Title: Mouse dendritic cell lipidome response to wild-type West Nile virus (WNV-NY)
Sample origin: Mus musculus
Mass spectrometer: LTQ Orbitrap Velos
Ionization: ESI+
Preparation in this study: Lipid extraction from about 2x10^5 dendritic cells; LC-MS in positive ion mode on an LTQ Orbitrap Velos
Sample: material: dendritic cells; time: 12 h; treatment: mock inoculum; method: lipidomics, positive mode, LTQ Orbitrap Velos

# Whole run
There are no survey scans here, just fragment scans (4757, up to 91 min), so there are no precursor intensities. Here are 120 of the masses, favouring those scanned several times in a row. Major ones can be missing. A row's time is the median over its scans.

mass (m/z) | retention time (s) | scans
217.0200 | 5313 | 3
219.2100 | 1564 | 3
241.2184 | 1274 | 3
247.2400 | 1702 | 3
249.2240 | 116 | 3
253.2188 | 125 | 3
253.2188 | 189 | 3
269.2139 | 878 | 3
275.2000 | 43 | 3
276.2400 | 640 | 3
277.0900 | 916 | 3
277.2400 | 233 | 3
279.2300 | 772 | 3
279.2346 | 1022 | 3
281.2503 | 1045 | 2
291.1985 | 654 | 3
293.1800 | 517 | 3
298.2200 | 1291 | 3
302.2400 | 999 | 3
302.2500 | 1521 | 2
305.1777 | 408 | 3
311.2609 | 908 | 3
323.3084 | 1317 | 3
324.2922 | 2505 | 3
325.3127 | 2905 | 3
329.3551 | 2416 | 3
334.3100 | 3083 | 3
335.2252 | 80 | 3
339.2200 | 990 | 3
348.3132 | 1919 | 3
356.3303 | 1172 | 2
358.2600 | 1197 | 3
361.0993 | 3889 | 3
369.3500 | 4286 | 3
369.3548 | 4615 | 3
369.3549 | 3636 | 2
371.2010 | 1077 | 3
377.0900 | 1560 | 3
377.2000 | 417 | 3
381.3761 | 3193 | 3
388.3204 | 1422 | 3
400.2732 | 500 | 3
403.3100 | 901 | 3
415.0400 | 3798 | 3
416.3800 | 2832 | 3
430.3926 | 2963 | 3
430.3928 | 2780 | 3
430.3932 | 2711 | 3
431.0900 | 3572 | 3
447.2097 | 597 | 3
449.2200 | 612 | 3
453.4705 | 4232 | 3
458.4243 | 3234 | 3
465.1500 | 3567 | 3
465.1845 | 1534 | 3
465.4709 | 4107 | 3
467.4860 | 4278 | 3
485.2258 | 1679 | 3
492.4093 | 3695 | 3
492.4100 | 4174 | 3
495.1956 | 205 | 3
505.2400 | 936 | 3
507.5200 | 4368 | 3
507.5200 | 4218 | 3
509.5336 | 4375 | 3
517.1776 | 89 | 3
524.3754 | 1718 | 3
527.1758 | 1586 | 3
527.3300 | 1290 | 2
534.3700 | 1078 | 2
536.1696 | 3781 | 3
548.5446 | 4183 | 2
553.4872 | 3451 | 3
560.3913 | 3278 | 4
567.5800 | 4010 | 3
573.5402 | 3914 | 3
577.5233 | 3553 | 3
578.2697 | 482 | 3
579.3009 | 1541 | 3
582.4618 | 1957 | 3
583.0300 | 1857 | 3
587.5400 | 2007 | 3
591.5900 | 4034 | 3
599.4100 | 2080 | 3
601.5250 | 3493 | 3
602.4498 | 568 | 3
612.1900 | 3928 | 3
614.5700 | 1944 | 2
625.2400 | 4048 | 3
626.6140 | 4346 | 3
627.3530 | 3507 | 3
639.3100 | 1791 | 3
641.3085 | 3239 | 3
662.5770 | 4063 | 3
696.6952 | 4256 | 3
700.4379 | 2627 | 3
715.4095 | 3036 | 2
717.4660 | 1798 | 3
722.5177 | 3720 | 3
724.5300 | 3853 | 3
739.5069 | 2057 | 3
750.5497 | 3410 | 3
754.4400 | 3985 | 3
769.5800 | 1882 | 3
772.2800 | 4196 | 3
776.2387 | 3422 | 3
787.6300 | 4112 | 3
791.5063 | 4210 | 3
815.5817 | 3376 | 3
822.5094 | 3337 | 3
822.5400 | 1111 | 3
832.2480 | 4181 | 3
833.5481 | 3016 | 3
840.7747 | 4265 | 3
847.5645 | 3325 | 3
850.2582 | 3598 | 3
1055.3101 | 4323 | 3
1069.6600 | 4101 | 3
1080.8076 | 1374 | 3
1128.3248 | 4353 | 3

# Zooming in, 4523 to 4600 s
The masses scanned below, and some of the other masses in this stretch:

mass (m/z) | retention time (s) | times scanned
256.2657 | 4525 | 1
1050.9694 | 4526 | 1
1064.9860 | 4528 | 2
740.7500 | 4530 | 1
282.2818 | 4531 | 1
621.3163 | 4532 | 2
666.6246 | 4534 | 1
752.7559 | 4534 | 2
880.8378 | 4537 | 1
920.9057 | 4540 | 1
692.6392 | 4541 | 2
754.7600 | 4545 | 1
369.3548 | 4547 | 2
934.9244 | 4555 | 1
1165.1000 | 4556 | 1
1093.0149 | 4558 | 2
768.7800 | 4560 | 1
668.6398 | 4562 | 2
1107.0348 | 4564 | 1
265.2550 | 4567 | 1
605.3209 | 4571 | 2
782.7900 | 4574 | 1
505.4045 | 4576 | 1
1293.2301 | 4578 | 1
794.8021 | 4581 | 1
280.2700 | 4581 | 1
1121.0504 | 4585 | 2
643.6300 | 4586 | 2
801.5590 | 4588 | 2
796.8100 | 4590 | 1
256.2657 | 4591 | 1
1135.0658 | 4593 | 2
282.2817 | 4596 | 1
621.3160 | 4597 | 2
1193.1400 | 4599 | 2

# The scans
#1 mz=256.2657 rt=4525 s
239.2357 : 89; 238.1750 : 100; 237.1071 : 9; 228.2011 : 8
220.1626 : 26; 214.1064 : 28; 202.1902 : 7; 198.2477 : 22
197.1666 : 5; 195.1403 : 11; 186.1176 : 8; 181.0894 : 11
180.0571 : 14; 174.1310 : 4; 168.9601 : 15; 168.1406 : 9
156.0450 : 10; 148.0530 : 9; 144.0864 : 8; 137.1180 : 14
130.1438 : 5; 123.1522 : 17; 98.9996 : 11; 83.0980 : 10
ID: Ion formula probably C16H34NO+.

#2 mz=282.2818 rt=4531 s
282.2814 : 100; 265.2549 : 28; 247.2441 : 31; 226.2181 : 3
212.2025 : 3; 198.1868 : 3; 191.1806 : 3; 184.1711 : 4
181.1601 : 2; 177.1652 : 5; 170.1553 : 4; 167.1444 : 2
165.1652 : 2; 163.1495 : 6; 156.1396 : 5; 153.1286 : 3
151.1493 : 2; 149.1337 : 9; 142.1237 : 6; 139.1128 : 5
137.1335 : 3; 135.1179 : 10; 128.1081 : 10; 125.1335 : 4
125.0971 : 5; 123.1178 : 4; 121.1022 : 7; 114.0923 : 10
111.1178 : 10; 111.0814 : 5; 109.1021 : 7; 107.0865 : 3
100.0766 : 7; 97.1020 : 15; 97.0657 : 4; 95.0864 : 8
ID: A weak lead: FA 18:1 amide, C18H35NO, [M+H]+. Confidence 0.53.
Fragment ions:
- m/z 95.0864 C7H11+
- m/z 97.0657 C6H9O+
- m/z 97.1020 C7H13+
- m/z 100.0766 C5H10NO+
- m/z 107.0865 C8H11+
- m/z 109.1021 C8H13+
- m/z 111.0814 C7H11O+
- m/z 111.1178 C8H15+
- m/z 114.0923 C6H12NO+
- m/z 121.1022 C9H13+
- m/z 123.1178 C9H15+
- m/z 125.0971 C8H13O+
- m/z 125.1335 C9H17+
- m/z 128.1081 C7H14NO+
- m/z 135.1179 C10H15+
- m/z 137.1335 C10H17+
- m/z 139.1128 C9H15O+
- m/z 142.1237 C8H16NO+
- m/z 149.1337 C11H17+
- m/z 151.1493 C11H19+
- m/z 153.1286 C10H17O+
- m/z 156.1396 C9H18NO+
- m/z 165.1652 C12H21+
- m/z 167.1444 C11H19O+
- m/z 170.1553 C10H20NO+
- m/z 181.1601 C12H21O+
- m/z 184.1711 C11H22NO+ (C7H14 lost)
- m/z 198.1868 C12H24NO+ (C6H12 lost)
- m/z 212.2025 C13H26NO+ (C5H10 lost)
- m/z 226.2181 C14H28NO+ (C4H8 lost)
- m/z 247.2441 C18H31+ (H2O + NH3 lost)
- m/z 265.2549 C18H33O+ (NH3 lost)
- m/z 282.2814 precursor

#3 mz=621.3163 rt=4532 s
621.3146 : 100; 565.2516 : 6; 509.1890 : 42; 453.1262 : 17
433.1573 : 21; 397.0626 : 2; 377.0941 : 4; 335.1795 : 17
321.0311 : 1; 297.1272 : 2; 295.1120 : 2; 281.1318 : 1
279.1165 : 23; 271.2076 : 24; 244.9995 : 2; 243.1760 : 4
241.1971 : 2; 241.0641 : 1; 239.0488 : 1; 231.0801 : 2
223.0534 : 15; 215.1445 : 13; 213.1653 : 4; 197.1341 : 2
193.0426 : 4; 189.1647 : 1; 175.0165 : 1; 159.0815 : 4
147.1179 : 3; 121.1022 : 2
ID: Likely formula C33H50O7P2 ([M+H]+, ion C33H51O7P2+). Confidence 0.96.
Fragment ions:
- m/z 147.1179 C11H15+
- m/z 159.0815 C11H11O+
- m/z 213.1653 C16H21+
- m/z 215.1445 C15H19O+
- m/z 223.0534 C11H12O3P+
- m/z 241.1971 C18H25+
- m/z 243.1760 C17H23O+
- m/z 244.9995 C5H11O7P2+
- m/z 271.2076 C19H27O+
- m/z 279.1165 C15H20O3P+
- m/z 297.1272 C15H22O4P+
- m/z 335.1795 C19H28O3P+
- m/z 377.0941 C15H23O7P2+
- m/z 397.0626 C17H19O7P2+
- m/z 433.1573 C19H31O7P2+
- m/z 453.1262 C21H27O7P2+
- m/z 509.1890 C25H35O7P2+
- m/z 565.2516 C29H43O7P2+ (C4H8 lost)
- m/z 621.3146 precursor

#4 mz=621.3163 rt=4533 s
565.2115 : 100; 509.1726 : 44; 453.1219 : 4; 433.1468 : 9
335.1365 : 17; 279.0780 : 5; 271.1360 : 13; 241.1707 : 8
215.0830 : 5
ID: Ion formula C33H51O7P2+; adduct and structure open. A better scan would help confirm this. Much of the strong signal is not assigned to this ion.

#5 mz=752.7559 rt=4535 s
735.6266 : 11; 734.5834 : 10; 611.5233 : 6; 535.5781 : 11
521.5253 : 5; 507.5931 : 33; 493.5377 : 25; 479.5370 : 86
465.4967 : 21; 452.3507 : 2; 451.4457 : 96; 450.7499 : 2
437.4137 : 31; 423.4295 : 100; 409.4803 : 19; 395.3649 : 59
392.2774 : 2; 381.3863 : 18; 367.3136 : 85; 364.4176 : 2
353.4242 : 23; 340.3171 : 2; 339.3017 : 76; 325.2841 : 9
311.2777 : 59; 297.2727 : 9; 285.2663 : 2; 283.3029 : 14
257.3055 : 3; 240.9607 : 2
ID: Ion formula probably C48H98NO4+. A better scan would help confirm this.

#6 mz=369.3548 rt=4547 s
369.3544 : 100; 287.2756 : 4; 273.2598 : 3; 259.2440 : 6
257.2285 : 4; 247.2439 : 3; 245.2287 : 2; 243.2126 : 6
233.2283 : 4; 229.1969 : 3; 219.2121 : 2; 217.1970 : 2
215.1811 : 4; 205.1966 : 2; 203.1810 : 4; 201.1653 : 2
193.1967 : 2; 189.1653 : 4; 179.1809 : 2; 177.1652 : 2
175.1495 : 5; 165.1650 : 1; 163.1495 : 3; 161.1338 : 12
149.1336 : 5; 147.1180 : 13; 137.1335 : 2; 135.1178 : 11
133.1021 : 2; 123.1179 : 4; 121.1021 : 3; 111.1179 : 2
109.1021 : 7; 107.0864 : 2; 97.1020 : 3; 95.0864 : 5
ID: Ion formula C27H45+; adduct and structure open. Confidence 1.00. Class: Steroids and steroid derivatives.
Fragment ions:
- m/z 95.0864 C7H11+
- m/z 97.1020 C7H13+
- m/z 107.0864 C8H11+
- m/z 109.1021 C8H13+
- m/z 111.1179 C8H15+
- m/z 121.1021 C9H13+
- m/z 123.1179 C9H15+
- m/z 133.1021 C10H13+
- m/z 135.1178 C10H15+
- m/z 137.1335 C10H17+
- m/z 147.1180 C11H15+
- m/z 149.1336 C11H17+
- m/z 161.1338 C12H17+
- m/z 163.1495 C12H19+
- m/z 165.1650 C12H21+
- m/z 175.1495 C13H19+
- m/z 177.1652 C13H21+
- m/z 179.1809 C13H23+
- m/z 189.1653 C14H21+
- m/z 193.1967 C14H25+
- m/z 201.1653 C15H21+
- m/z 203.1810 C15H23+
- m/z 205.1966 C15H25+
- m/z 215.1811 C16H23+
- m/z 217.1970 C16H25+
- m/z 219.2121 C16H27+
- m/z 229.1969 C17H25+
- m/z 233.2283 C17H29+
- m/z 243.2126 C18H27+
- m/z 245.2287 C18H29+
- m/z 247.2439 C18H31+
- m/z 257.2285 C19H29+
- m/z 259.2440 C19H31+
- m/z 273.2598 C20H33+ (C7H12 lost)
- m/z 287.2756 C21H35+ (C6H10 lost)
- m/z 369.3544 precursor

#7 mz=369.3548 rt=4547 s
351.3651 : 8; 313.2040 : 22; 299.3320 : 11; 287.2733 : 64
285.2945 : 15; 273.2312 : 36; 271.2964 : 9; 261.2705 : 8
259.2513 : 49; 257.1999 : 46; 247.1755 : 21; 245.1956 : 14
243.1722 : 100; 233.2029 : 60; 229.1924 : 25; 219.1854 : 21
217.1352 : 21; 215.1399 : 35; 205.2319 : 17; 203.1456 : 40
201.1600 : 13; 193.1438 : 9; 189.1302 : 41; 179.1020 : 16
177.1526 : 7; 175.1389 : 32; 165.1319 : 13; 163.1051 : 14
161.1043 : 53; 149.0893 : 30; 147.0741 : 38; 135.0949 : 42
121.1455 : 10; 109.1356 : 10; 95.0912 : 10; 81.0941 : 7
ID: Ion formula C27H45+; adduct and structure open. A better scan would help confirm this. Much of the strong signal is not assigned to this ion.

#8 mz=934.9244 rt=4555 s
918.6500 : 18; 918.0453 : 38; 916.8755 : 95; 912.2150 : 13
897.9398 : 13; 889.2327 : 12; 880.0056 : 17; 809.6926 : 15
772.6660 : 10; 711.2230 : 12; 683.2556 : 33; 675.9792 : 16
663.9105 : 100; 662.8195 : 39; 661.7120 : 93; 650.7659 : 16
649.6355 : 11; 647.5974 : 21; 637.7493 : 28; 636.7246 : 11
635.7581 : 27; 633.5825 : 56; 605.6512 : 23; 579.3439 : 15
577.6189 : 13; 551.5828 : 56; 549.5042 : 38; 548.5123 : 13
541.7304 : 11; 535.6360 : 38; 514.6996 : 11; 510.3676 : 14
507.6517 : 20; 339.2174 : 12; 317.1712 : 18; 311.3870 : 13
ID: Ion formula probably C60H120NO5+. A better scan would help confirm this.

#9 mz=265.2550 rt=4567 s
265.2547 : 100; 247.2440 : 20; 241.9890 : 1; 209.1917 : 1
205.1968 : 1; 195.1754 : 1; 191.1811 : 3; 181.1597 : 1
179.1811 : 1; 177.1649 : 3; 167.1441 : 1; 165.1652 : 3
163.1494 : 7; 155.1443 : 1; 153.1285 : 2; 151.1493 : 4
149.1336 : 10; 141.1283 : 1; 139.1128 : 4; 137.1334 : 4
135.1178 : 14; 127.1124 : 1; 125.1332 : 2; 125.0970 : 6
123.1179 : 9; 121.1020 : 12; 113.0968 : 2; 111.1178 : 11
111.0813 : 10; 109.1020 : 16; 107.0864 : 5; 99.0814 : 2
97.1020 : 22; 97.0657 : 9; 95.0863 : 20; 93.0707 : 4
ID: Ion formula C18H33O+; adduct and structure open. Confidence 1.00. Class: Fatty Acyls.
Fragment ions:
- m/z 93.0707 C7H9+
- m/z 95.0863 C7H11+
- m/z 97.0657 C6H9O+
- m/z 97.1020 C7H13+
- m/z 99.0814 C6H11O+
- m/z 107.0864 C8H11+
- m/z 109.1020 C8H13+
- m/z 111.0813 C7H11O+
- m/z 111.1178 C8H15+
- m/z 113.0968 C7H13O+
- m/z 121.1020 C9H13+
- m/z 123.1179 C9H15+
- m/z 125.0970 C8H13O+
- m/z 125.1332 C9H17+
- m/z 127.1124 C8H15O+
- m/z 135.1178 C10H15+
- m/z 137.1334 C10H17+
- m/z 139.1128 C9H15O+
- m/z 141.1283 C9H17O+
- m/z 149.1336 C11H17+
- m/z 151.1493 C11H19+
- m/z 153.1285 C10H17O+
- m/z 155.1443 C10H19O+
- m/z 163.1494 C12H19+
- m/z 165.1652 C12H21+
- m/z 167.1441 C11H19O+ (C7H14 lost)
- m/z 177.1649 C13H21+ (C5H12O lost)
- m/z 179.1811 C13H23+ (C5H10O lost)
- m/z 181.1597 C12H21O+ (C6H12 lost)
- m/z 191.1811 C14H23+ (C4H10O lost)
- m/z 195.1754 C13H23O+ (C5H10 lost)
- m/z 205.1968 C15H25+ (C3H8O lost)
- m/z 209.1917 C14H25O+ (C4H8 lost)
- m/z 247.2440 C18H31+ (H2O lost)
- m/z 265.2547 precursor

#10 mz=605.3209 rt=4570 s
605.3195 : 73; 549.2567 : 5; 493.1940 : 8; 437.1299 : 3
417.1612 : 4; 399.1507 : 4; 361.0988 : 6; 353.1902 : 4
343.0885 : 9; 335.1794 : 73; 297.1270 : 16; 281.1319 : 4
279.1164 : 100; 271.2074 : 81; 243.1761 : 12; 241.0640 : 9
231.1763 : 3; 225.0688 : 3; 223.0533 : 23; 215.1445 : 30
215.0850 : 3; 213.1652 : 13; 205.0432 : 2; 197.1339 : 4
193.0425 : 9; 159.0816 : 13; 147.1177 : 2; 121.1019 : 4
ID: Neutral formula C33H50O6P2 ([M+H]+); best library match Bis (2,4-di-tert-butylphenyl) pentaerythritol diphosphite, SMILES CC(C)(C)c1ccc(OP2OCC3(CO2)COP(Oc2ccc(C(C)(C)C)cc2C(C)(C)C)OC3)c(C(C)(C)C)c1.
Fragment ions:
- m/z 159.0816 C11H11O+
- m/z 213.1652 C16H21+
- m/z 215.1445 C15H19O+
- m/z 223.0533 C11H12O3P+
- m/z 243.1761 C17H23O+
- m/z 271.2074 C19H27O+
- m/z 279.1164 C15H20O3P+
- m/z 335.1794 C19H28O3P+
- m/z 605.3195 precursor

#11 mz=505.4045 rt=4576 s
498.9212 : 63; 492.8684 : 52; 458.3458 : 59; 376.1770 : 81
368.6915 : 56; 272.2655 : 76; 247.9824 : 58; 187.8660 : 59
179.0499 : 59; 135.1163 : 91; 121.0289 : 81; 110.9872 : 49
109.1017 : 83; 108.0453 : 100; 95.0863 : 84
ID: Ion formula probably C30H53N2O4+. A better scan would help confirm this.

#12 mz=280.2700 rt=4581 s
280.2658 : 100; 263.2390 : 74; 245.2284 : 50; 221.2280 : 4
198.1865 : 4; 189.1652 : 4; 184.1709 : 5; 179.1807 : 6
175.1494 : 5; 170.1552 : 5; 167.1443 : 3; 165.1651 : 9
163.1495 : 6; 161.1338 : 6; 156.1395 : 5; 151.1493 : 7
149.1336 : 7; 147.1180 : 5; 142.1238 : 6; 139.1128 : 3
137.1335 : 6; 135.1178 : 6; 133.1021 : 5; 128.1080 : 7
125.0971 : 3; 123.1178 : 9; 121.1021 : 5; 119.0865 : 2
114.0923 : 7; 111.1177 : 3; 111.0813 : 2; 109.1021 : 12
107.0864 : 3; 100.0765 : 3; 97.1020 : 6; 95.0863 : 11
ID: No confident match or formula.

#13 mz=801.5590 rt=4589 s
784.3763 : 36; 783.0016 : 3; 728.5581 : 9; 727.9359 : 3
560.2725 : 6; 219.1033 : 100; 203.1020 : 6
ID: [M+NH4]+ of C48H69N3O6; probably Irganox 3114, CC(C)(C)c1cc(Cn2c(=O)n(Cc3cc(C(C)(C)C)c(O)c(C(C)(C)C)c3)c(=O)n(Cc3cc(C(C)(C)C)c(O)c(C(C)(C)C)c3)c2=O)cc(C(C)(C)C)c1O or a near isomer. A better scan would help confirm this. Confidence 0.71.
Chance of each structure for C48H69N3O6 [M+NH4]+:
- Irganox 3114, CC(C)(C)c1cc(Cn2c(=O)n(Cc3cc(C(C)(C)C)c(O)c(C(C)(C)C)c3)c(=O)n(Cc3cc(C(C)(C)C)c(O)c(C(C)(C)C)c3)c2=O)cc(C(C)(C)C)c1O, p=38%
- none of these, p=62%
Fragment ions:
- m/z 219.1033 C13H15O3+

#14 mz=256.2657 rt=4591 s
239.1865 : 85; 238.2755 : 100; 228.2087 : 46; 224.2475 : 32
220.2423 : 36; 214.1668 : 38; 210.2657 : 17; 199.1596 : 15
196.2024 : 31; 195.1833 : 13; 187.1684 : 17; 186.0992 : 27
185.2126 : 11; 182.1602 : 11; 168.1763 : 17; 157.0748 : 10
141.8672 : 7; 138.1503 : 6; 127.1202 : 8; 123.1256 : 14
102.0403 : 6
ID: Ion formula probably C16H34NO+. A better scan would help confirm this. Much of the strong signal is not assigned to this ion.

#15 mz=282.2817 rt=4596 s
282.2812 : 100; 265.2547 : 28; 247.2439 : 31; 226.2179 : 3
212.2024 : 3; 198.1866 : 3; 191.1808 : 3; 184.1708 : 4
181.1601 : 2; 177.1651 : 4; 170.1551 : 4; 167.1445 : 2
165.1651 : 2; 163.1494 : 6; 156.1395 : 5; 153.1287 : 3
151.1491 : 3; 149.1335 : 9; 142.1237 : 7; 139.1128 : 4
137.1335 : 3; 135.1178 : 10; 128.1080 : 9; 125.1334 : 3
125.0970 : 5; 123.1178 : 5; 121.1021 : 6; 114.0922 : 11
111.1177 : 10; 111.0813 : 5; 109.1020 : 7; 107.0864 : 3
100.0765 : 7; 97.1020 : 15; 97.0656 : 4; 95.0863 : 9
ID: A weak lead: FA 18:1 amide, C18H35NO, [M+H]+. Confidence 0.53.
Fragment ions:
- m/z 95.0863 C7H11+
- m/z 97.0656 C6H9O+
- m/z 97.1020 C7H13+
- m/z 100.0765 C5H10NO+
- m/z 107.0864 C8H11+
- m/z 109.1020 C8H13+
- m/z 111.0813 C7H11O+
- m/z 111.1177 C8H15+
- m/z 114.0922 C6H12NO+
- m/z 121.1021 C9H13+
- m/z 123.1178 C9H15+
- m/z 125.0970 C8H13O+
- m/z 125.1334 C9H17+
- m/z 128.1080 C7H14NO+
- m/z 135.1178 C10H15+
- m/z 137.1335 C10H17+
- m/z 139.1128 C9H15O+
- m/z 142.1237 C8H16NO+
- m/z 149.1335 C11H17+
- m/z 151.1491 C11H19+
- m/z 153.1287 C10H17O+
- m/z 156.1395 C9H18NO+
- m/z 165.1651 C12H21+
- m/z 167.1445 C11H19O+
- m/z 170.1551 C10H20NO+
- m/z 181.1601 C12H21O+
- m/z 184.1708 C11H22NO+ (C7H14 lost)
- m/z 198.1866 C12H24NO+ (C6H12 lost)
- m/z 212.2024 C13H26NO+ (C5H10 lost)
- m/z 226.2179 C14H28NO+ (C4H8 lost)
- m/z 247.2439 C18H31+ (H2O + NH3 lost)
- m/z 265.2547 C18H33O+ (NH3 lost)
- m/z 282.2812 precursor

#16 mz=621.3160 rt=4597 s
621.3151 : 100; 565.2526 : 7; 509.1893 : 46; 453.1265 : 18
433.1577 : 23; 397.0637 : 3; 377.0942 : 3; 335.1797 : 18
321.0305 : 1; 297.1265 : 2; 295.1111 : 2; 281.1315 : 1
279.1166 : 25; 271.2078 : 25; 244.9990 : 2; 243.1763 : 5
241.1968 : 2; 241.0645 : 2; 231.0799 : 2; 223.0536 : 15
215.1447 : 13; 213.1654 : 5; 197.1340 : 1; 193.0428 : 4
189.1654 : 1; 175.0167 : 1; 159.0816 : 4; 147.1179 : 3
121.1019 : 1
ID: Likely formula C33H50O7P2 ([M+H]+, ion C33H51O7P2+). Confidence 0.96. Class: Benzene and substituted derivatives.
Fragment ions:
- m/z 147.1179 C11H15+
- m/z 159.0816 C11H11O+
- m/z 213.1654 C16H21+
- m/z 215.1447 C15H19O+
- m/z 223.0536 C11H12O3P+
- m/z 241.1968 C18H25+
- m/z 243.1763 C17H23O+
- m/z 271.2078 C19H27O+
- m/z 279.1166 C15H20O3P+
- m/z 335.1797 C19H28O3P+
- m/z 377.0942 C15H23O7P2+
- m/z 397.0637 C17H19O7P2+
- m/z 433.1577 C19H31O7P2+
- m/z 453.1265 C21H27O7P2+
- m/z 509.1893 C25H35O7P2+
- m/z 565.2526 C29H43O7P2+ (C4H8 lost)
- m/z 621.3151 precursor

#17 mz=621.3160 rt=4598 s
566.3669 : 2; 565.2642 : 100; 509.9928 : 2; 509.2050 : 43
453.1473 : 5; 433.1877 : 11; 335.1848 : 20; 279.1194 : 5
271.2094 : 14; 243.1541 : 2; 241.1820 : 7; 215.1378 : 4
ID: Ion formula C33H51O7P2+; adduct and structure open. A better scan would help confirm this.

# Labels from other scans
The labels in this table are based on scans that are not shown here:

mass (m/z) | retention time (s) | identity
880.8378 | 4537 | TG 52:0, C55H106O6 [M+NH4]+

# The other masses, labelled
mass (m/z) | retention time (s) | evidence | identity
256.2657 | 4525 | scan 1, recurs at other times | tentatively C16H34NO+ (perhaps background, or a peak's tail)
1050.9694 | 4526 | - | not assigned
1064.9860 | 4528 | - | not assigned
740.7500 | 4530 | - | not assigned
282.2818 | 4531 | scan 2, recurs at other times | tentatively FA 18:1 amide, C18H35NO [M+H]+, usually a lab contaminant (perhaps background, or a peak's tail)
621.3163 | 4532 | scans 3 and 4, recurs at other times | probably C33H50O7P2 [M+H]+ (perhaps background, or a peak's tail)
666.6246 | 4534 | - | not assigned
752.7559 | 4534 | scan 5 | tentatively C48H98NO4+
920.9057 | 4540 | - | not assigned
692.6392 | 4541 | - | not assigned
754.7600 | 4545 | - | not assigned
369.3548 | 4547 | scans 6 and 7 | C27H45+
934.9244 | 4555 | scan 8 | tentatively C60H120NO5+
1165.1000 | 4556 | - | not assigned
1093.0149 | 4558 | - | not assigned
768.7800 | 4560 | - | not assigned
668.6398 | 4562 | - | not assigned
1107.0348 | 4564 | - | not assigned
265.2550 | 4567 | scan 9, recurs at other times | C18H33O+ (perhaps background, or a peak's tail)
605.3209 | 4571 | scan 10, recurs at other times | putatively Bis (2,4-di-tert-butylphenyl) pentaerythritol diphosphite, C33H50O6P2 [M+H]+, usually a lab contaminant (perhaps background, or a peak's tail)
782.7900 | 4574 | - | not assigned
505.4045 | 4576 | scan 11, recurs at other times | tentatively C30H53N2O4+ (perhaps background, or a peak's tail)
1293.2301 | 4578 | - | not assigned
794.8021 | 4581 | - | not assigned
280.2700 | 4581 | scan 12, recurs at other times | not assigned (perhaps background, or a peak's tail)
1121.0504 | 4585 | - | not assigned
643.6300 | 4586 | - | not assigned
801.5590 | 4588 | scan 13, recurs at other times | likely Irganox 3114 or an isomer, C48H69N3O6 [M+NH4]+, usually a lab contaminant (perhaps background, or a peak's tail)
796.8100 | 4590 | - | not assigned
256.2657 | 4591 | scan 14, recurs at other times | tentatively C16H34NO+ (the spectrum may be mixed) (perhaps background, or a peak's tail)
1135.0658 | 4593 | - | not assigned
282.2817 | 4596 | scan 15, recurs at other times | tentatively FA 18:1 amide, C18H35NO [M+H]+, usually a lab contaminant (perhaps background, or a peak's tail)
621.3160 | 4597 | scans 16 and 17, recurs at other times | probably C33H50O7P2 [M+H]+ (perhaps background, or a peak's tail)
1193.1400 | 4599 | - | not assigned